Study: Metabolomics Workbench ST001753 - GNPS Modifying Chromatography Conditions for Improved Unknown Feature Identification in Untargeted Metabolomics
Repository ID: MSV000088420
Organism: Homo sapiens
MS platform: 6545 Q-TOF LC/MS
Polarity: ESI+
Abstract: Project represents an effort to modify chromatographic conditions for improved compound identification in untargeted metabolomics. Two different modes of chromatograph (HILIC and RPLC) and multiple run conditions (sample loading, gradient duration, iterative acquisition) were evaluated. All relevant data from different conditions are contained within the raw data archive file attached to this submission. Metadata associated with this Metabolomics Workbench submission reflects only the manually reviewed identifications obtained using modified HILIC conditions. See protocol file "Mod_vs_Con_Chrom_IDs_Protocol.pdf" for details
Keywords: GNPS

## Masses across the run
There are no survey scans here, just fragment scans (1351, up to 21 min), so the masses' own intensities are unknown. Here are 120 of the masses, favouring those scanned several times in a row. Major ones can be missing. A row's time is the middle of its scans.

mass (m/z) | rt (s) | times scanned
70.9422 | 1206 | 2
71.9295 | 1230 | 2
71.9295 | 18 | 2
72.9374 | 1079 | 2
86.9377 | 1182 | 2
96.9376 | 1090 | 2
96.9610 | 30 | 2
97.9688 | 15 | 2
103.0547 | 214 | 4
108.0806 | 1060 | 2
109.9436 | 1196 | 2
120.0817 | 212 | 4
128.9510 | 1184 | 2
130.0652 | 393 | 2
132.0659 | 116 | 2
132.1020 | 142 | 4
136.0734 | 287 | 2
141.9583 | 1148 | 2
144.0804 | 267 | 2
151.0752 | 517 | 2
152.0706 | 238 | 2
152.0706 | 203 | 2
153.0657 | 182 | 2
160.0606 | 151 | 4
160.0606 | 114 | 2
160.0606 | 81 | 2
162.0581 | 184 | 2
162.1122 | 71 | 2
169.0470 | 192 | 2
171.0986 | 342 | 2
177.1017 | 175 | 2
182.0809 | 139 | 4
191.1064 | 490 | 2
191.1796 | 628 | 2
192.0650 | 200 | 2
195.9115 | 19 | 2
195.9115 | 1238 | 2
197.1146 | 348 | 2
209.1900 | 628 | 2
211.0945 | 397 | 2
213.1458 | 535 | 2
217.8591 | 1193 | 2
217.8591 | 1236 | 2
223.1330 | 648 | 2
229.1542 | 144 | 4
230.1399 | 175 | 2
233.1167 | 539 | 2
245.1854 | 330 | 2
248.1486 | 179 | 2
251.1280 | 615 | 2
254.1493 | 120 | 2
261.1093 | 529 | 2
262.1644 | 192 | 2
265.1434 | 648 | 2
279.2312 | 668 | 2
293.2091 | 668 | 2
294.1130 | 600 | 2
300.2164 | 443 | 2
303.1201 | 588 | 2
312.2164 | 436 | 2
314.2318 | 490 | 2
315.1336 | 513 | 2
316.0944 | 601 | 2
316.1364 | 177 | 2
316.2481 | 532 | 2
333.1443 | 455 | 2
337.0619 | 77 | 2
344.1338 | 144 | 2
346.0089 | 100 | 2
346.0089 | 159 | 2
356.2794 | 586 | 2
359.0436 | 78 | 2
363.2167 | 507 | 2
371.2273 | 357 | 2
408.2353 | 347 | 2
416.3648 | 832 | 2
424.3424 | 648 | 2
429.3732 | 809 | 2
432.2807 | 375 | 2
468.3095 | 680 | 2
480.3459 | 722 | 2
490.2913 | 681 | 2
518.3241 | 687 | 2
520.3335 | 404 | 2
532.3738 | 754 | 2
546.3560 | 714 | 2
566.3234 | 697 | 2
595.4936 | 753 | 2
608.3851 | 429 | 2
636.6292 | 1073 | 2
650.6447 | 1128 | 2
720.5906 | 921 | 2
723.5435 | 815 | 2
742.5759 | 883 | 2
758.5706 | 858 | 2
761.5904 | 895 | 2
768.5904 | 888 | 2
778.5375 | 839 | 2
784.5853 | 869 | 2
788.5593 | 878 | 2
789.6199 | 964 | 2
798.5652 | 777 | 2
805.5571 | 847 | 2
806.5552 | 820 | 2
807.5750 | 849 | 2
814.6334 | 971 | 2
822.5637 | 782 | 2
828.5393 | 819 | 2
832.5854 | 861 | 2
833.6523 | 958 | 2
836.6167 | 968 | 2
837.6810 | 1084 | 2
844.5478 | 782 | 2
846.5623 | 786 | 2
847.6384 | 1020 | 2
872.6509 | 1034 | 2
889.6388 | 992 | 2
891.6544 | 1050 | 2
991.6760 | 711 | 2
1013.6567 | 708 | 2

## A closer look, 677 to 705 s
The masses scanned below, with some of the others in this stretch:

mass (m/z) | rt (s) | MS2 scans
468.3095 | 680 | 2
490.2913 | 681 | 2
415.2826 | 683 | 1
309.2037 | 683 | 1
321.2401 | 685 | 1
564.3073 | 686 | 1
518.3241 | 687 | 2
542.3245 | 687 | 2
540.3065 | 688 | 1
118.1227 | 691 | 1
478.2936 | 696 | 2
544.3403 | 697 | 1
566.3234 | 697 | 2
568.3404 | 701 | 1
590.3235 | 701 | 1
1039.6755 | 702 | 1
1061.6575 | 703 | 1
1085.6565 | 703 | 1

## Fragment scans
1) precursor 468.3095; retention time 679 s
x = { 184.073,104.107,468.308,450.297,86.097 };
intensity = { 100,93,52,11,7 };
LPC 14:0, C22H46NO7P, [M+H]+; lysophosphatidylcholine by its class-specific fragments.
Assigned peaks:
- 468.308 C22H47NO7P+ (precursor)
- 450.297 C22H45NO6P+ loss of H2O
- 184.073 C5H15NO4P+
- 104.107 C5H14NO+
- 86.097 C5H12N+

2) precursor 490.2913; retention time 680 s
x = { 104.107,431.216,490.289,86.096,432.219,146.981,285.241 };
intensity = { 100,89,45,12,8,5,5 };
Elutes with scan 1, and together they fit one molecule, C22H46NO7P, as [M+H]+ there and [M+Na]+ here. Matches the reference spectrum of LPC 14:0: C22H46NO7P, ion [M+Na]+. Belongs to lysophosphatidylcholine.
Assigned peaks:
- 490.289 C22H46NNaO7P+ (precursor)
- 431.216 C19H37NaO7P+ loss of C3H9N
- 285.241 C17H33O3+
- 146.981 C2H5NaO4P+
- 104.107 C5H14NO+
- 86.096 C5H12N+

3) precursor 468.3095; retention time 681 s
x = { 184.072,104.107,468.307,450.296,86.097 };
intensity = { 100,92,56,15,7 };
Lipid: LPC 14:0 (C22H46NO7P, [M+H]+).
Assigned peaks:
- 468.307 C22H47NO7P+ (precursor)
- 450.296 C22H45NO6P+ loss of H2O
- 184.072 C5H15NO4P+
- 104.107 C5H14NO+
- 86.097 C5H12N+

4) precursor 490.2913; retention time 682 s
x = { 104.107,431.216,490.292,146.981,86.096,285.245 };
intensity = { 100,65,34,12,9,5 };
Comes out with scan 1, and together they fit one molecule, C22H46NO7P, as [M+H]+ there and [M+Na]+ here. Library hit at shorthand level: LPC 14:0 | C22H46NO7P | [M+Na]+. Belongs to lysophosphatidylcholine.
Assigned peaks:
- 490.292 C22H46NNaO7P+ (precursor)
- 431.216 C19H37NaO7P+ loss of C3H9N
- 146.981 C2H5NaO4P+
- 104.107 C5H14NO+
- 86.096 C5H12N+

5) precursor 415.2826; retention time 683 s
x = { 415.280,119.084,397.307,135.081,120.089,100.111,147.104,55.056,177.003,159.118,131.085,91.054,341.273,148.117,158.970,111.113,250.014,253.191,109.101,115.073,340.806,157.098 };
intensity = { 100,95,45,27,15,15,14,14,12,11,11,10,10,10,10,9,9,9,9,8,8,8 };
Small ions: 135.081 C9H11O+, 131.085 C10H11+, 109.101 C8H13+, 100.111 C6H14N+, 91.054 C7H7+. Formula: undetermined. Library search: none.

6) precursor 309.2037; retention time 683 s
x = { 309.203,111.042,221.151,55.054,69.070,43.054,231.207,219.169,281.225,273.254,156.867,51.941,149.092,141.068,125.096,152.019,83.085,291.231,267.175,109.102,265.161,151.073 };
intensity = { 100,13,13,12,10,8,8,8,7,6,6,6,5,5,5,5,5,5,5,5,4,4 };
Best ion formula, uncertain: C16H30NaO4+.

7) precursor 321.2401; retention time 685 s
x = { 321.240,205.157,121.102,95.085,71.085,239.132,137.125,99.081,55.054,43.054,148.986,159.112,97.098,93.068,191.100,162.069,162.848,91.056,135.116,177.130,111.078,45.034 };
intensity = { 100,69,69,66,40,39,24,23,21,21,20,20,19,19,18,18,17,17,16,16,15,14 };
Small ions: 135.116 C10H15+, 121.102 C9H13+, 99.081 C6H11O+, 95.085 C7H11+, 71.085 C5H11+, 55.054 C4H7+, 45.034 C2H5O+, 43.054 C3H7+. Formula candidates: C18H34NaO3+ 0.09. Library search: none.

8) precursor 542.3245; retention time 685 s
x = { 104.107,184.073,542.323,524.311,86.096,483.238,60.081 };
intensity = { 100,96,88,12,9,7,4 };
lysophosphatidylcholine; LPC 20:5; C28H48NO7P; [M+H]+.
Assigned peaks:
- 542.323 C28H49NO7P+ (precursor)
- 524.311 C28H47NO6P+ loss of H2O
- 184.073 C5H15NO4P+
- 104.107 C5H14NO+
- 86.096 C5H12N+
- 60.081 C3H10N+

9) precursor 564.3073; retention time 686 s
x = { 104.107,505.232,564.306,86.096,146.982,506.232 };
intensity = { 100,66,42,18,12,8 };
Elutes with scan 8, and the two masses fit one molecule, C28H48NO7P, as [M+H]+ there and [M+Na]+ here. A weak lead: LPC 20:5, C28H48NO7P, [M+Na]+.
Assigned peaks:
- 564.306 C28H48NNaO7P+ (precursor)
- 505.232 C25H39NaO7P+ loss of C3H9N
- 146.982 C2H5NaO4P+
- 104.107 C5H14NO+
- 86.096 C5H12N+

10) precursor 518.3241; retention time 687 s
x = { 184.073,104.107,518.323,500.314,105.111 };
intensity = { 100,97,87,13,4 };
Level 3: LPC 18:3 | C26H48NO7P | [M+H]+.
Assigned peaks:
- 518.323 C26H49NO7P+ (precursor)
- 500.314 C26H47NO6P+ loss of H2O
- 184.073 C5H15NO4P+
- 104.107 C5H14NO+

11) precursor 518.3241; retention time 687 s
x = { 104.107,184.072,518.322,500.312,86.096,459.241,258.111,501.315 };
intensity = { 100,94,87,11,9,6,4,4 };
lysophosphatidylcholine; LPC 18:3; C26H48NO7P; [M+H]+.
Assigned peaks:
- 518.322 C26H49NO7P+ (precursor)
- 500.312 C26H47NO6P+ loss of H2O
- 258.111 C8H21NO6P+
- 184.072 C5H15NO4P+
- 104.107 C5H14NO+
- 86.096 C5H12N+

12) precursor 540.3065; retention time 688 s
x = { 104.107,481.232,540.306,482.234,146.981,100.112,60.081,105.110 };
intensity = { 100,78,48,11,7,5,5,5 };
Elutes with scan 10, and the two masses fit one molecule, C26H48NO7P, as [M+H]+ there and [M+Na]+ here. So this ion is probably C26H48NNaO7P+.
Assigned peaks:
- 540.306 C26H48NNaO7P+ (precursor)
- 481.232 C23H39NaO7P+ loss of C3H9N
- 146.981 C2H5NaO4P+
- 104.107 C5H14NO+
- 100.112 C6H14N+
- 60.081 C3H10N+

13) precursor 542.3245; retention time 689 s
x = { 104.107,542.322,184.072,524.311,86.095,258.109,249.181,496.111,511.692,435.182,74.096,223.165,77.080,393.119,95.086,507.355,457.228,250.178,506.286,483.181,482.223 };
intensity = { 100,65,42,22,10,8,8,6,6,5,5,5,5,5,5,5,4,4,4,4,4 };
A weak lead: LPC 20:5, C28H48NO7P, [M+H]+.
Assigned peaks:
- 542.322 C28H49NO7P+ (precursor)
- 524.311 C28H47NO6P+ loss of H2O
- 258.109 C8H21NO6P+
- 184.072 C5H15NO4P+
- 104.107 C5H14NO+
- 95.086 C7H11+
- 74.096 C4H12N+

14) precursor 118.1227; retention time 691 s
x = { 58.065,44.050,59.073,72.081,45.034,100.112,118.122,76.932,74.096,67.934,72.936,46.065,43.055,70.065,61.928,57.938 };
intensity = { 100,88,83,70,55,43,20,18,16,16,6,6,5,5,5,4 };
C6H15NO, [M+H]+: N,N-Diethylethanolamine or an isomer (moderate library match). CCN(CC)CCO. Class: Organic nitrogen compounds > Organonitrogen compounds.
Assigned peaks:
- 118.122 C6H16NO+ (precursor)
- 100.112 C6H14N+ loss of H2O
- 74.096 C4H12N+ loss of C2H4O
- 72.081 C4H10N+ loss of C2H6O
- 70.065 C4H8N+
- 58.065 C3H8N+ loss of C3H8O
- 46.065 C2H8N+ loss of C4H8O
- 45.034 C2H5O+ loss of C4H11N
- 44.050 C2H6N+ loss of C4H10O

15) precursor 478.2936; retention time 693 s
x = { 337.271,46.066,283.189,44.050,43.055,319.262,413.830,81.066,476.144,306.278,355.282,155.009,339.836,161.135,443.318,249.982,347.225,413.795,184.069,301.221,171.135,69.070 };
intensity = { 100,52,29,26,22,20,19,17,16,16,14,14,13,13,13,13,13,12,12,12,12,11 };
Best ion formula, uncertain: C23H45NO7P+.

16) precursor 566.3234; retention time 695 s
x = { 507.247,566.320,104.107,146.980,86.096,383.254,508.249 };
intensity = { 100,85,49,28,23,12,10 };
Likely the lipid LPC 20:4 (C28H50NO7P, [M+Na]+).
Assigned peaks:
- 566.320 C28H50NNaO7P+ (precursor)
- 507.247 C25H41NaO7P+ loss of C3H9N
- 104.107 C5H14NO+
- 86.096 C5H12N+

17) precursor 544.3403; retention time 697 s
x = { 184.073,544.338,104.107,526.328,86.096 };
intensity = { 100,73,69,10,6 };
Elutes with scan 16, and the two masses fit one molecule, C28H50NO7P, as [M+Na]+ there and [M+H]+ here. LPC 20:4, C28H50NO7P, [M+H]+; lysophosphatidylcholine by its class-specific fragments.
Assigned peaks:
- 544.338 C28H51NO7P+ (precursor)
- 526.328 C28H49NO6P+ loss of H2O
- 184.073 C5H15NO4P+
- 104.107 C5H14NO+
- 86.096 C5H12N+

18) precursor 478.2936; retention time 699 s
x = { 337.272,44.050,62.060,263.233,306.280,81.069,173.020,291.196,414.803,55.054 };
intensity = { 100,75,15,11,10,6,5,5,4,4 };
lysophosphatidylethanolamine; LPE 18:2; C23H44NO7P; [M+H]+. The chain is known only by its carbons and double bonds.
Assigned peaks:
- 337.272 C21H37O3+
- 306.280 C20H36NO+
- 173.020 C3H10O6P+
- 81.069 C6H9+
- 62.060 C2H8NO+
- 55.054 C4H7+
- 44.050 C2H6N+

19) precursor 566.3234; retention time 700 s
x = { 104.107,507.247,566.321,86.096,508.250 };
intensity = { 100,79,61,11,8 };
Likely the lipid LPC 20:4 (C28H50NO7P, [M+Na]+).
Assigned peaks:
- 566.321 C28H50NNaO7P+ (precursor)
- 507.247 C25H41NaO7P+ loss of C3H9N
- 104.107 C5H14NO+
- 86.096 C5H12N+

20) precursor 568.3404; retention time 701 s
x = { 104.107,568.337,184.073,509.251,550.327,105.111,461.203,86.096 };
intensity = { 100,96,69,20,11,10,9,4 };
[M+H]+ of LPC 22:6, C30H50NO7P (rule-based lipid annotation).
Assigned peaks:
- 568.337 C30H51NO7P+ (precursor)
- 550.327 C30H49NO6P+ loss of H2O
- 184.073 C5H15NO4P+
- 104.107 C5H14NO+
- 86.096 C5H12N+

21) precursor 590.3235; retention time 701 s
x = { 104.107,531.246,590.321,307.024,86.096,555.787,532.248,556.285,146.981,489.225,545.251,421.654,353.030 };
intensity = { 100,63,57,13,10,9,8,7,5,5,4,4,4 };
Comes out with scan 20, and together they fit one molecule, C30H50NO7P, as [M+H]+ there and [M+Na]+ here. A weak lead: LPC 22:6, C30H50NO7P, [M+Na]+.
Assigned peaks:
- 590.321 C30H50NNaO7P+ (precursor)
- 531.246 C27H41NaO7P+ loss of C3H9N
- 146.981 C2H5NaO4P+
- 104.107 C5H14NO+
- 86.096 C5H12N+

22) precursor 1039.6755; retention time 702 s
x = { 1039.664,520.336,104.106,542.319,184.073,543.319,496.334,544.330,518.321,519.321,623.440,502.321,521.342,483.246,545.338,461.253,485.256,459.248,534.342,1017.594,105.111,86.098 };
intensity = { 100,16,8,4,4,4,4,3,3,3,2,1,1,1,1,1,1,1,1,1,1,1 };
Best ion formula, uncertain: C52H101N2O14P2+. This scan alone may not settle the call.

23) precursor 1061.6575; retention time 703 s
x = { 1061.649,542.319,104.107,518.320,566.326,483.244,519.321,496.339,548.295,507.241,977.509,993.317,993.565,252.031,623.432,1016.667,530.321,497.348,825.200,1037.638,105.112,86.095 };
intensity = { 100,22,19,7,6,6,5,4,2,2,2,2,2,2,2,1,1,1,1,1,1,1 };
Best ion formula, uncertain: C52H100N2NaO14P2+. Likely class: Glycerophospholipids. This ion alone may not settle the call.
Assigned peaks:
- 1061.649 C52H100N2NaO14P2+ (precursor)
- 104.107 C5H14NO+

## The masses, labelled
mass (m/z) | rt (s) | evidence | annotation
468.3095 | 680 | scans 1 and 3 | LPC 14:0, C22H46NO7P [M+H]+
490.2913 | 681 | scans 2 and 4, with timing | probably [M+Na]+ of the molecule that gives 468.3095 (LPC 14:0)
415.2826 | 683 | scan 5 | no label
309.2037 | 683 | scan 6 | tentatively C16H30NaO4+
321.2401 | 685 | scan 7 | no label
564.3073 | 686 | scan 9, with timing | probably [M+Na]+ of the molecule that gives 542.3245 (LPC 20:5)
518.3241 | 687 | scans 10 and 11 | LPC 18:3, C26H48NO7P [M+H]+
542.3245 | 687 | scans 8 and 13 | LPC 20:5, C28H48NO7P [M+H]+
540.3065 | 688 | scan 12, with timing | probably [M+Na]+ of the molecule that gives 518.3241 (LPC 18:3)
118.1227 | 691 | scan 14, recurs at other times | tentatively N,N-Diethylethanolamine or an isomer, C6H15NO [M+H]+, usually a lab contaminant (perhaps background, or a peak's tail)
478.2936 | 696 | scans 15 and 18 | LPE 18:2, C23H44NO7P [M+H]+
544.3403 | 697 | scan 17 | LPC 20:4, C28H50NO7P [M+H]+
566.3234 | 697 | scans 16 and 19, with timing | probably [M+Na]+ of the molecule that gives 544.3403 (LPC 20:4)
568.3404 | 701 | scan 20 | LPC 22:6, C30H50NO7P [M+H]+
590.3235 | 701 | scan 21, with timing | probably [M+Na]+ of the molecule that gives 568.3404 (LPC 22:6)
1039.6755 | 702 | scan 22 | tentatively C52H101N2O14P2+
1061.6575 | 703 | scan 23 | tentatively C52H100N2NaO14P2+
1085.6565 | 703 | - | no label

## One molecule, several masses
- At 680 s, 2 masses probably come from one molecule, LPC 14:0 (C22H46NO7P): 468.3095 [M+H]+ and 490.2913 [M+Na]+.
- At 687 s, 2 masses probably come from one molecule, LPC 18:3 (C26H48NO7P): 518.3241 [M+H]+ and 540.3065 [M+Na]+.
- At 687 s, 2 masses probably come from one molecule, LPC 20:5 (C28H48NO7P): 542.3245 [M+H]+ and 564.3073 [M+Na]+.
- At 697 s, 2 masses probably come from one molecule, LPC 20:4 (C28H50NO7P): 544.3403 [M+H]+ and 566.3234 [M+Na]+.
- At 701 s, 2 masses probably come from one molecule, LPC 22:6 (C30H50NO7P): 568.3404 [M+H]+ and 590.3235 [M+Na]+.